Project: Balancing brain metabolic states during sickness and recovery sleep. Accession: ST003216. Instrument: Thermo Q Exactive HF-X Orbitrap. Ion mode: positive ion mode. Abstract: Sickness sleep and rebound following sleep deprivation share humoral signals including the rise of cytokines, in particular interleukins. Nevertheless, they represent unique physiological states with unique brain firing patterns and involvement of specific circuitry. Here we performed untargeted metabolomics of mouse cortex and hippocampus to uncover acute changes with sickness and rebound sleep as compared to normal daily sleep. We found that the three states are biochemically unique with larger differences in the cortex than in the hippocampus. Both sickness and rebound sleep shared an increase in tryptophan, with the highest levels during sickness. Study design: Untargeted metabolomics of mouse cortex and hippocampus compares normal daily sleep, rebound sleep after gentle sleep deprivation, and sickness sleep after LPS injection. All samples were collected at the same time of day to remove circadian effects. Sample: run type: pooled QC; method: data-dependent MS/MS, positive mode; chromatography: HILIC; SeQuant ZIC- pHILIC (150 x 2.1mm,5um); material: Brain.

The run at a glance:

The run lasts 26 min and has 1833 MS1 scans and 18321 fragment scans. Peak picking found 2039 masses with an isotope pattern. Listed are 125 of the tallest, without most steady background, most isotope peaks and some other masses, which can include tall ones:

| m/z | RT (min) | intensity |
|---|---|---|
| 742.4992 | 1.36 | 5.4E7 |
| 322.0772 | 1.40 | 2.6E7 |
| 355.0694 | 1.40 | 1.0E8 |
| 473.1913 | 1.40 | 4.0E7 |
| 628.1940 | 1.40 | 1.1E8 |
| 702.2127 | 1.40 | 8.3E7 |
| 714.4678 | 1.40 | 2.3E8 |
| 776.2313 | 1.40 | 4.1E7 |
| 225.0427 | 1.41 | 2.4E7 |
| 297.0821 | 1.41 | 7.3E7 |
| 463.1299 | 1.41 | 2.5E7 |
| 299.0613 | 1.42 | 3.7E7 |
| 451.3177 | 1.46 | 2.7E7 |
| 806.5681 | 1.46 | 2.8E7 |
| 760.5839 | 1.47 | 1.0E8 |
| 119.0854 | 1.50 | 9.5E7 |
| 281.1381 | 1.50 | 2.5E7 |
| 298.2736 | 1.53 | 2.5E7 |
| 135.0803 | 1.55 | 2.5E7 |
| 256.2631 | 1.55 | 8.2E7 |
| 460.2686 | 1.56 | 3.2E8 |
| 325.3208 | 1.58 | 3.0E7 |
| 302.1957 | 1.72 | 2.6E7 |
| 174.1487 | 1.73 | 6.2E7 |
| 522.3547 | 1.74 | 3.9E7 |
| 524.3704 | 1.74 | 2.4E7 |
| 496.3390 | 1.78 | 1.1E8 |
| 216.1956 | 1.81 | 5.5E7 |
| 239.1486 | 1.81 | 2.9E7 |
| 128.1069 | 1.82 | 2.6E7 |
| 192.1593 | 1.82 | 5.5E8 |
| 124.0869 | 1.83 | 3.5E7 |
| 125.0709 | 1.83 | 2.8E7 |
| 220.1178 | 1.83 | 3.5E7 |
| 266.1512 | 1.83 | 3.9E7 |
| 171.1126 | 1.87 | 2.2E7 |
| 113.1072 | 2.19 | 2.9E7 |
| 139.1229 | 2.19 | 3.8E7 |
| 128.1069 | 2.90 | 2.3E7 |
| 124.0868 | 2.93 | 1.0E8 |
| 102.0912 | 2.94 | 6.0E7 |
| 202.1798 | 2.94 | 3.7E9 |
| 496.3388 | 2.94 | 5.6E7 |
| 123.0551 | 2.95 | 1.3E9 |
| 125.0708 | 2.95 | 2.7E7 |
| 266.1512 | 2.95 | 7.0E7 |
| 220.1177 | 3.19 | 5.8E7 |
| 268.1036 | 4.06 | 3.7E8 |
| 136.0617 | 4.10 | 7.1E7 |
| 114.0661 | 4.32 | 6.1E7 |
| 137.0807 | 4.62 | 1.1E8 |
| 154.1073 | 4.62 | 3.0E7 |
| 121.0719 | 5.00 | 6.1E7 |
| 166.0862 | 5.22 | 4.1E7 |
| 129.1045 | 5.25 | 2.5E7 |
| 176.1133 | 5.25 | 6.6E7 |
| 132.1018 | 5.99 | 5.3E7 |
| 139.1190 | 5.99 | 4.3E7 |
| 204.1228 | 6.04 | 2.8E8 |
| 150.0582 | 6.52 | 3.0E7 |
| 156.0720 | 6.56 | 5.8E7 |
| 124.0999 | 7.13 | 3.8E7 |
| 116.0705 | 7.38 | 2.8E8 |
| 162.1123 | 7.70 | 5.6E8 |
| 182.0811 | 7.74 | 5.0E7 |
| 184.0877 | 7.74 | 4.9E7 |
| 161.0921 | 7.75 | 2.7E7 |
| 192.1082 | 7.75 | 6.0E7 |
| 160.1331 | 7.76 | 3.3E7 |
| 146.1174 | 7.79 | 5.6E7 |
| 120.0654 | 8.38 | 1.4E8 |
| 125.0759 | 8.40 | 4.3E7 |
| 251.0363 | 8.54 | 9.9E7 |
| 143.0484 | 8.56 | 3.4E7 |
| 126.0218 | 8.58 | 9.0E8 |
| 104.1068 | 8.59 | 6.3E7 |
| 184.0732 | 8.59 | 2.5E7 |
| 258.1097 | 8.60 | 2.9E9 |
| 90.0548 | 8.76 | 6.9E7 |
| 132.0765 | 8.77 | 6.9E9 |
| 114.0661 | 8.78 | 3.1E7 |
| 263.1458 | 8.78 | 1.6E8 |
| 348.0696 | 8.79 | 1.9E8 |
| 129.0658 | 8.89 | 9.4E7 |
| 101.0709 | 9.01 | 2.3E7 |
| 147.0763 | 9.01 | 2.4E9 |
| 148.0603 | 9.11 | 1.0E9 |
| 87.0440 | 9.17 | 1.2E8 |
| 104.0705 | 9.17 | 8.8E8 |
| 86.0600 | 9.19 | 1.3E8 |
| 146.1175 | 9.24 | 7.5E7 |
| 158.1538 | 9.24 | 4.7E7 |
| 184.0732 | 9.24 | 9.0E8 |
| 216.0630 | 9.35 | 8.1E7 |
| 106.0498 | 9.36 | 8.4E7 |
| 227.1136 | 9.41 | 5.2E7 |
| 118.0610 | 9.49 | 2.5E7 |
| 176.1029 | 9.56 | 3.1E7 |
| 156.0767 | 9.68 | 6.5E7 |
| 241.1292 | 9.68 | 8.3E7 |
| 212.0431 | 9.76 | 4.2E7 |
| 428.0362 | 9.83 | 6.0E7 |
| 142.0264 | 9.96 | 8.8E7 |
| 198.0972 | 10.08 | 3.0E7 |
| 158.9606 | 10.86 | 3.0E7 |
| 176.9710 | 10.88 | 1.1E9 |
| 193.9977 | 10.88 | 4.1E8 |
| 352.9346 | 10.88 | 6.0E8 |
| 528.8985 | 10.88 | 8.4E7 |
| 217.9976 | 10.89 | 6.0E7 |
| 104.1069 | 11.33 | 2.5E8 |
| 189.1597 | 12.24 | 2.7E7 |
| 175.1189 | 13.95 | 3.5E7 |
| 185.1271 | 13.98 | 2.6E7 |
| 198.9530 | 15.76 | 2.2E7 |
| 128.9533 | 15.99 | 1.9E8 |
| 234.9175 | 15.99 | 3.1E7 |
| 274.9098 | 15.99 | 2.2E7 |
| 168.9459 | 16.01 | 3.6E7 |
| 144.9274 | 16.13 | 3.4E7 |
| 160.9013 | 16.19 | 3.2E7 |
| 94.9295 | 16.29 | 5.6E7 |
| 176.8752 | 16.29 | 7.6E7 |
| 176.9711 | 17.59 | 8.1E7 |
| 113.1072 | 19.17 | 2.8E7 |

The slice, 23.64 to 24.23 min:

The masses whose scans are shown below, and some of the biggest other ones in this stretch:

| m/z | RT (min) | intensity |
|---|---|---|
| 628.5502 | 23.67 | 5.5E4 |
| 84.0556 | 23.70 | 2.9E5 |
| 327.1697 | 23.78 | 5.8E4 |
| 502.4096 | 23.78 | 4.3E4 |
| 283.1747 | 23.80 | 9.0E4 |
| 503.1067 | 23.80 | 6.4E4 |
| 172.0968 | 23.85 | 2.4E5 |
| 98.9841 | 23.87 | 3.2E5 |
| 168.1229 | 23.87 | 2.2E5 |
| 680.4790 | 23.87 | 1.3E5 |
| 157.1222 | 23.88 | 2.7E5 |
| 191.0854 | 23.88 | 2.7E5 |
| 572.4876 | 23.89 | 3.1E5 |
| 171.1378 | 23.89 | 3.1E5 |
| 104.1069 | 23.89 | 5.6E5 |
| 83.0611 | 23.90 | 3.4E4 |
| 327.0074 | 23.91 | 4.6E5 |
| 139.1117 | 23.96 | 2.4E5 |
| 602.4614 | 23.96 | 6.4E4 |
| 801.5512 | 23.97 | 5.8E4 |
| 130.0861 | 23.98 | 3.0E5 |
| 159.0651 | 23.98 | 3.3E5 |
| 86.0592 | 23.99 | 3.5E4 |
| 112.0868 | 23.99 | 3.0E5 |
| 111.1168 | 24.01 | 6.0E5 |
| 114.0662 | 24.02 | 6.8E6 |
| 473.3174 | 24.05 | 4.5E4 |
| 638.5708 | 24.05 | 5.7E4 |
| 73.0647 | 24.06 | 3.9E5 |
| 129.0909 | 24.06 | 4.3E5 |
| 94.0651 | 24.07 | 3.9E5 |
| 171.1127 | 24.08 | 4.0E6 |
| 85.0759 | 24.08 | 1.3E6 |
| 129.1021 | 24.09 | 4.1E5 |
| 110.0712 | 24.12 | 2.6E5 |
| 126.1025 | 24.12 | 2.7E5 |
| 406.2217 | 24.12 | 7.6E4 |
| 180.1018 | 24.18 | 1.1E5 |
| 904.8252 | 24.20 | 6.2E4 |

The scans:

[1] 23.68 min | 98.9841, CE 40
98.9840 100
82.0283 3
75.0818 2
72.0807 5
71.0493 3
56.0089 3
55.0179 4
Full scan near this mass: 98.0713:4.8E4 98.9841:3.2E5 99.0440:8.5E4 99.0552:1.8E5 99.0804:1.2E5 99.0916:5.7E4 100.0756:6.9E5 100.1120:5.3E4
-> Best ion formula, uncertain: C2H4KO2+. Possibly formed in the source. The spectrum may be mixed.

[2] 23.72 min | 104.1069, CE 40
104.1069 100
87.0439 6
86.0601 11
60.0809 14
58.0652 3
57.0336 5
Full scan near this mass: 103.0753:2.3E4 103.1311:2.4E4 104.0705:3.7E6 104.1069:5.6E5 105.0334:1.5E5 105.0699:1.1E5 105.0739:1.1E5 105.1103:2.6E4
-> [M]+ of C5H14NO; best candidate, uncertain: Choline, C[N+](C)(C)CCO. (p = 0.64) Class: Organonitrogen compounds. The spectrum may be mixed.
Peak assignments: m/z 57.0336 C3H5O+; m/z 58.0652 C3H8N+ loss of C2H6O; m/z 60.0809 C3H10N+ loss of C2H4O; m/z 104.1069 C5H14NO+ (precursor)
Possible structures for C5H14NO [M]+ (probability): 64% Choline, C[N+](C)(C)CCO; 36% not listed

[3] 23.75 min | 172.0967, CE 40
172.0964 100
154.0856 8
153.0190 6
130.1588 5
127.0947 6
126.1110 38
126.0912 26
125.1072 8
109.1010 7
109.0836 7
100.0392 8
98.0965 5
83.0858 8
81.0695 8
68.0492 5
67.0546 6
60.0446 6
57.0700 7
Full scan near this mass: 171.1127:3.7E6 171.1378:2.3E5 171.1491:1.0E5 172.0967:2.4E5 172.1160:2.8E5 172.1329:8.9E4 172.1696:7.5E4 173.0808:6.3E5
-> The ion is C8H14NO3+. (p = 0.99) The spectrum may be mixed.
Peak assignments: m/z 57.0700 C4H9+; m/z 60.0446 C2H6NO+; m/z 67.0546 C5H7+; m/z 68.0492 C4H6N+; m/z 81.0695 C6H9+ loss of C2H5NO3; m/z 83.0858 C6H11+ loss of C2H3NO3; m/z 98.0965 C6H12N+ loss of C2H2O3; m/z 100.0392 C4H6NO2+ loss of C4H8O; m/z 126.0912 C7H12NO+ loss of CH2O2; m/z 154.0856 C8H12NO2+ loss of H2O; m/z 172.0964 C8H14NO3+ (precursor)

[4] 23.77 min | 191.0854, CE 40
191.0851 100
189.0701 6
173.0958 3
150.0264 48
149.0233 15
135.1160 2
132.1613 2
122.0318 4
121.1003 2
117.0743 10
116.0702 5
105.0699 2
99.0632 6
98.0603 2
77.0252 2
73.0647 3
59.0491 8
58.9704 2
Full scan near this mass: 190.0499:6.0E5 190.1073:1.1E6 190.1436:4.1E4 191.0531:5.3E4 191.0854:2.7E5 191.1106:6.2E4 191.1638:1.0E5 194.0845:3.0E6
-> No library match. Formula: undetermined. By mass alone: 116.0702 C5H10NO2+, 98.0603 C5H8NO+, 73.0647 C4H9O+, 59.0491 C3H7O+. The spectrum may be mixed.

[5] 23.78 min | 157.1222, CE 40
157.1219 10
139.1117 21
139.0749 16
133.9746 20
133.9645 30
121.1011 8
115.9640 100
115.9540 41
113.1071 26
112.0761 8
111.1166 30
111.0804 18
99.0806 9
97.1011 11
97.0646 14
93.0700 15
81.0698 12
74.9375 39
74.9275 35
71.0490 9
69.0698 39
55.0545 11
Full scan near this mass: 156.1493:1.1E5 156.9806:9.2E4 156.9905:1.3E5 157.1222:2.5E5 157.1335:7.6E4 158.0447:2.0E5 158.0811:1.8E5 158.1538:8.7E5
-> C9H17O2+; most likely C9H16O2 as [M+H]+. No structure assigned. Some main peaks are unassigned, so the spectrum may be mixed. The spectrum may be mixed.

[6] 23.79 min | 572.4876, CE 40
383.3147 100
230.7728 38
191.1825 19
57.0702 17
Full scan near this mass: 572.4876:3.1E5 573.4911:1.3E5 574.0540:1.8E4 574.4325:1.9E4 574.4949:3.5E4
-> Best ion formula, uncertain: C33H66NO6+.
Peak assignments: m/z 57.0702 C4H9+; m/z 383.3147 C23H43O4+

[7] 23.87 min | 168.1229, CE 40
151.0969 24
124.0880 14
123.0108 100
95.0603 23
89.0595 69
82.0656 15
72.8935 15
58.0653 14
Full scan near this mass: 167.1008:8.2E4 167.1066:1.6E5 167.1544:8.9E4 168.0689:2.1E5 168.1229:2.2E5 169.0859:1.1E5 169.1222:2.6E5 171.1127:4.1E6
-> C6H18NO4+; most likely C6H14O4 as [M+NH4]+. No structure assigned. The spectrum may be mixed.

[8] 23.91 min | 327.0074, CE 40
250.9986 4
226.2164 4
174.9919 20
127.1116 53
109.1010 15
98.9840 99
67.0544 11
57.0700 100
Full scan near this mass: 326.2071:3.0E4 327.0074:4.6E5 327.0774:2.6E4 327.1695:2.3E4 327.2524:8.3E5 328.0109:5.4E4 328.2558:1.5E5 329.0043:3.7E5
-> Best ion formula, uncertain: C9H19Cl3O4P+. (p = 0.62) The spectrum may be mixed.
Peak assignments: m/z 57.0700 C4H9+; m/z 67.0544 C5H7+; m/z 109.1010 C8H13+; m/z 127.1116 C8H15O+

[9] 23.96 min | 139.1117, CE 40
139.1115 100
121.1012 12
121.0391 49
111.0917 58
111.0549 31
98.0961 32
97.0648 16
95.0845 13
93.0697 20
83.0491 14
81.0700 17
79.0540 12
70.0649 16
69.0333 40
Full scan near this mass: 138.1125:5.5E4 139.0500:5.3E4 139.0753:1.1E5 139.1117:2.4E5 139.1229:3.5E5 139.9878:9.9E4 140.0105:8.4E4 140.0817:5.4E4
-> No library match. Formula: undetermined. Neutral losses: C2H6O to 93.0697. By mass alone: 121.1012 C9H13+, 111.0917 C6H11N2+, 98.0961 C6H12N+, 97.0648 C6H9O+, 93.0697 C7H9+, 83.0491 C5H7O+, 81.0700 C6H9+, 79.0540 C6H7+, 70.0649 C4H8N+, 69.0333 C4H5O+. Possible markers: 70.0649 (proline immonium). The spectrum may be mixed.

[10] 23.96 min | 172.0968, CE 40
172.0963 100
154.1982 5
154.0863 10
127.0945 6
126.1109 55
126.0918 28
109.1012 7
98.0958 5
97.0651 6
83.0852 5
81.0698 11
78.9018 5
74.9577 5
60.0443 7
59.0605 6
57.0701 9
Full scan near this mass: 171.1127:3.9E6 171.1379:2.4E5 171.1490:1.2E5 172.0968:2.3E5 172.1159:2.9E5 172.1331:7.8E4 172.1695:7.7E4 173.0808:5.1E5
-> The ion is C8H14NO3+. The spectrum may be mixed.

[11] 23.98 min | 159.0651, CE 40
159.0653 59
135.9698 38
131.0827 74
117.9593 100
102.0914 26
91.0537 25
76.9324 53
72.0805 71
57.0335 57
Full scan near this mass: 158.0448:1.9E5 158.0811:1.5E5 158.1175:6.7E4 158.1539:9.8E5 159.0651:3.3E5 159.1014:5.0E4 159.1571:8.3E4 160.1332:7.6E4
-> Best ion formula, uncertain: C7H11O4+.

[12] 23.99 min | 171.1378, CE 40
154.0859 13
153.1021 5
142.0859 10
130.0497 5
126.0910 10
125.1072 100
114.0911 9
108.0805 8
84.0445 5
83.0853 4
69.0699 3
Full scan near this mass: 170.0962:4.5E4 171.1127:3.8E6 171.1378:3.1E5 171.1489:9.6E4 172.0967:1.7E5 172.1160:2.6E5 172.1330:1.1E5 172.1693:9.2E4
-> Best ion formula, uncertain: C10H19O2+. The spectrum may be mixed.

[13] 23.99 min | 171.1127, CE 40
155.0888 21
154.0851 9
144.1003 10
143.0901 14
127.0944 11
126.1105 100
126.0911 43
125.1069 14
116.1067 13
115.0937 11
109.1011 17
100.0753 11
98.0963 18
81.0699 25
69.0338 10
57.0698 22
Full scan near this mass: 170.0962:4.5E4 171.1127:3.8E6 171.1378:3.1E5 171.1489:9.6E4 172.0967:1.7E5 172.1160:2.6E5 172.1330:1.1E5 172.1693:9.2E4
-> C8H15N2O2+; most likely C8H14N2O2 as [M+H]+. No structure assigned.

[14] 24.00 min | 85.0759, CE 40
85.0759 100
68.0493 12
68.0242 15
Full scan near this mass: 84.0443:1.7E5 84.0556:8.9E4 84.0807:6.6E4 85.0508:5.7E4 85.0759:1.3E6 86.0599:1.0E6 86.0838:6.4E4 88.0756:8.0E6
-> C4H9N2+; most likely C4H8N2 as [M+H]+. No structure assigned.

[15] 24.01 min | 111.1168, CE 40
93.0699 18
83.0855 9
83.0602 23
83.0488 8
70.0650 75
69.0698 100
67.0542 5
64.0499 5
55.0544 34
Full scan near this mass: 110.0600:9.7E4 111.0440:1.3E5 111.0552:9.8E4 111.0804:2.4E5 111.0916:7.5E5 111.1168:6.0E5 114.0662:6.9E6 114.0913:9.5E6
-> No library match. Formula: undetermined. Neutral losses: C3H6 to 69.0698, C4H8 to 55.0544. By mass alone: 83.0855 C6H11+, 69.0698 C5H9+, 67.0542 C5H7+, 55.0544 C4H7+. The spectrum may be mixed.

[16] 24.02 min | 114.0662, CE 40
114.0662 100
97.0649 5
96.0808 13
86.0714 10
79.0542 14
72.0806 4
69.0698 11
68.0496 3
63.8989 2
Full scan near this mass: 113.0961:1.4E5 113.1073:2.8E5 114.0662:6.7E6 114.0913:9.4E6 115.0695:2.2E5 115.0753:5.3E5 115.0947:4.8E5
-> Best ion formula, uncertain: C4H8N3O+. This spectrum alone may not be enough to confirm it. The spectrum may be mixed.

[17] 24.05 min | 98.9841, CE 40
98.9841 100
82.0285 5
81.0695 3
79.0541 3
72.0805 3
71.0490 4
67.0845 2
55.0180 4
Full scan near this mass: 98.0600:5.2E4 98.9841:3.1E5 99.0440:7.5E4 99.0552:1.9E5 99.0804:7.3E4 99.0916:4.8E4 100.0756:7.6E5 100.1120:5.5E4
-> Best ion formula, uncertain: C2H4KO2+. Possibly formed in the source. The spectrum may be mixed.

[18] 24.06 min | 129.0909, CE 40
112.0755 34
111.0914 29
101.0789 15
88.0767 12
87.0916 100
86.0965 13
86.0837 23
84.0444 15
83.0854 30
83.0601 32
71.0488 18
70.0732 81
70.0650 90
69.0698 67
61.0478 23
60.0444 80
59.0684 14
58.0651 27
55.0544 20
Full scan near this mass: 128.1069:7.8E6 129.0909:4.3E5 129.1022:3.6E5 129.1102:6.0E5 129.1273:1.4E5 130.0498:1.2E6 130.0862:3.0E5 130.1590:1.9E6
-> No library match. Formula: undetermined. Neutral losses: CH2O2 to 83.0854, C2H4O2 to 69.0698. By mass alone: 87.0916 C4H11N2+, 84.0444 C4H6NO+, 83.0854 C6H11+, 83.0601 C4H7N2+, 71.0488 C4H7O+, 70.0650 C4H8N+, 69.0698 C5H9+, 60.0444 C2H6NO+, 58.0651 C3H8N+, 55.0544 C4H7+. Possible markers: 84.0444 (glutamate or glutamine fragment), 70.0650 (proline immonium). The spectrum may be mixed.

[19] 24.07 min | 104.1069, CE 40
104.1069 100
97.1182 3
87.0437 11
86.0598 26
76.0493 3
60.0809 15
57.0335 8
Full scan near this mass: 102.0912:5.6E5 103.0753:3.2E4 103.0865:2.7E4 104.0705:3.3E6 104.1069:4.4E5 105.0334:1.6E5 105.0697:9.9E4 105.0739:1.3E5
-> The ion is C5H14NO+. A better scan would help confirm this. The spectrum may be mixed.

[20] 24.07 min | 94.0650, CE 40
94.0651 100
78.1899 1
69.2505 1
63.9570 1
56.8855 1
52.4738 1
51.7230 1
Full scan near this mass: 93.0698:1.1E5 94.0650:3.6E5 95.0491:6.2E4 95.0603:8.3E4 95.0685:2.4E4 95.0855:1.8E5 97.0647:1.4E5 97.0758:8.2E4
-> Best ion formula, uncertain: C6H8N+. Another ion of the same compound would help confirm this.

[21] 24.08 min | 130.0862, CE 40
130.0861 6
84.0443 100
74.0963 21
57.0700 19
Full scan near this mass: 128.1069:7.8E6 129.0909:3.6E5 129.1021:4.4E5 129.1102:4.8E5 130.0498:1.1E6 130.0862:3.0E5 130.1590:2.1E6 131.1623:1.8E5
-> C6H12NO2+; most likely C6H11NO2 as [M+H]+. No structure assigned. (p = 0.87) The spectrum may be mixed.
Peak assignments: m/z 57.0700 C4H9+ loss of C2H3NO2; m/z 74.0963 C4H12N+ loss of C2O2; m/z 84.0443 C4H6NO+ loss of C2H6O; m/z 130.0861 C6H12NO2+ (precursor)
Possible structures for C6H11NO2 [M+H]+ (probability): 31% Pipecolic acid, O=C(O)C1CCCCN1; 69% not listed

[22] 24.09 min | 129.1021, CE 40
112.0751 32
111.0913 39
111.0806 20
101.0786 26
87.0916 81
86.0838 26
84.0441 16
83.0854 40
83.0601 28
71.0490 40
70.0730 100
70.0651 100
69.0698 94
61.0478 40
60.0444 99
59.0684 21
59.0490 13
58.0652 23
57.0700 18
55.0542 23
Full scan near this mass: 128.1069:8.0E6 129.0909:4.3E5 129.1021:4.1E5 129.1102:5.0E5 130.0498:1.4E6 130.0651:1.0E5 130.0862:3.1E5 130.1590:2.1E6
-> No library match. Formula: undetermined. Neutral losses: NH3 to 112.0751, H2O to 111.0913, C2H2O to 87.0916. By mass alone: 112.0751 C6H10NO+, 111.0913 C6H11N2+, 87.0916 C4H11N2+, 84.0441 C4H6NO+, 83.0854 C6H11+, 83.0601 C4H7N2+, 71.0490 C4H7O+, 70.0651 C4H8N+, 69.0698 C5H9+, 60.0444 C2H6NO+, 59.0490 C3H7O+, 58.0652 C3H8N+, 57.0700 C4H9+, 55.0542 C4H7+. Possible markers: 84.0441 (glutamate or glutamine fragment), 70.0651 (proline immonium). The spectrum may be mixed.

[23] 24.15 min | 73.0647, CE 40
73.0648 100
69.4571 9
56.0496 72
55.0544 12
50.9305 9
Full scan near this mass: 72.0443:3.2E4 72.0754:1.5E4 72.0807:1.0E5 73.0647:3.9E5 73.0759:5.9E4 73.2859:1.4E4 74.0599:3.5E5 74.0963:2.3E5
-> The ion is C4H9O+.

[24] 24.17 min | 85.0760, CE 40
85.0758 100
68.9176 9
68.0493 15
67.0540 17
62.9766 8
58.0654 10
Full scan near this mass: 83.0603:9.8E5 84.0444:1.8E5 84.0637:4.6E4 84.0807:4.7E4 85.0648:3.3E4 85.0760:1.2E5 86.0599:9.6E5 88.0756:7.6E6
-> C4H9N2+; most likely C4H8N2 as [M+H]+. No structure assigned.

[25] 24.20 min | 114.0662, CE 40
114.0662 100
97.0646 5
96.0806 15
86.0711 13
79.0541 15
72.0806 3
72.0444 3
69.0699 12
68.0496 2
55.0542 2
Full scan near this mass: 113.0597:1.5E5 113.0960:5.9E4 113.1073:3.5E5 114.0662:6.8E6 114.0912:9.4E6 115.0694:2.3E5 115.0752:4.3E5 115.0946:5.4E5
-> Best ion formula, uncertain: C4H8N3O+. This spectrum alone may not be enough to confirm it. The spectrum may be mixed.

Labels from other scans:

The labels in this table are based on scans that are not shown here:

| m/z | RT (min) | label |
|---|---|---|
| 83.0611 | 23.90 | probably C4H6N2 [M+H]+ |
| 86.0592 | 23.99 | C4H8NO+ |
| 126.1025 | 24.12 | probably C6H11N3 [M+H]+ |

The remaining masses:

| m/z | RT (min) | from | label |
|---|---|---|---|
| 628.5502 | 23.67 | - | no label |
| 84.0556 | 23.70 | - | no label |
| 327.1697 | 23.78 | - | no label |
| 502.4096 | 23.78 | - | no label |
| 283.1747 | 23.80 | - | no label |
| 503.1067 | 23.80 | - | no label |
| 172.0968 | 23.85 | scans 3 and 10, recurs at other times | C8H14NO3+ (the spectrum may be mixed) (perhaps background, or a peak's tail) |
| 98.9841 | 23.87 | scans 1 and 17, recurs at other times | tentatively C2H4KO2+ (the spectrum may be mixed) (perhaps background, or a peak's tail) |
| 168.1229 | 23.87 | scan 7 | probably C6H14O4 [M+NH4]+ (the spectrum may be mixed) |
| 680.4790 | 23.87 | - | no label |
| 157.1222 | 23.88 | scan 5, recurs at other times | probably C9H16O2 [M+H]+ (the spectrum may be mixed) (perhaps background, or a peak's tail) |
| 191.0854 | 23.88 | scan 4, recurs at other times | no label (perhaps background, or a peak's tail) |
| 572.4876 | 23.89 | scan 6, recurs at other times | tentatively C33H66NO6+ (perhaps background, or a peak's tail) |
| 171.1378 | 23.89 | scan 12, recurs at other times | tentatively C10H19O2+ (the spectrum may be mixed) (perhaps background, or a peak's tail) |
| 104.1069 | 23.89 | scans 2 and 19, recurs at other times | tentatively Choline, C5H14NO [M]+ (the spectrum may be mixed) (perhaps background, or a peak's tail) |
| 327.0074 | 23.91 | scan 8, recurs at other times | tentatively C9H19Cl3O4P+ (the spectrum may be mixed) (perhaps background, or a peak's tail) |
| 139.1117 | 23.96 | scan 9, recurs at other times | no label (perhaps background, or a peak's tail) |
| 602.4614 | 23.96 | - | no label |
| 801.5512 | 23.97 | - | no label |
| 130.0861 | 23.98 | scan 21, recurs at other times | probably C6H11NO2 [M+H]+ (the spectrum may be mixed) (perhaps background, or a peak's tail) |
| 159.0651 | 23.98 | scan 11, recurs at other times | tentatively C7H11O4+ (perhaps background, or a peak's tail) |
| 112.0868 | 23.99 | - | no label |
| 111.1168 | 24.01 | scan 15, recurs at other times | no label (perhaps background, or a peak's tail) |
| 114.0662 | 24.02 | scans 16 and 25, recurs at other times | tentatively C4H8N3O+ (the spectrum may be mixed) (perhaps background, or a peak's tail) |
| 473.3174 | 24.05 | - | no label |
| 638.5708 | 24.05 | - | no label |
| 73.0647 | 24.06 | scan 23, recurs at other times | probably C4H9O+ (perhaps background, or a peak's tail) |
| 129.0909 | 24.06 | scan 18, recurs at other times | no label (perhaps background, or a peak's tail) |
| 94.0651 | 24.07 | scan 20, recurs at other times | tentatively C6H8N+ (perhaps background, or a peak's tail) |
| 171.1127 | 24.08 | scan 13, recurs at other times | probably C8H14N2O2 [M+H]+ (perhaps background, or a peak's tail) |
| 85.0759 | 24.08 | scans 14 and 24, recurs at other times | probably C4H8N2 [M+H]+ (perhaps background, or a peak's tail) |
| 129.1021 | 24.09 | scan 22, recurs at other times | no label (perhaps background, or a peak's tail) |
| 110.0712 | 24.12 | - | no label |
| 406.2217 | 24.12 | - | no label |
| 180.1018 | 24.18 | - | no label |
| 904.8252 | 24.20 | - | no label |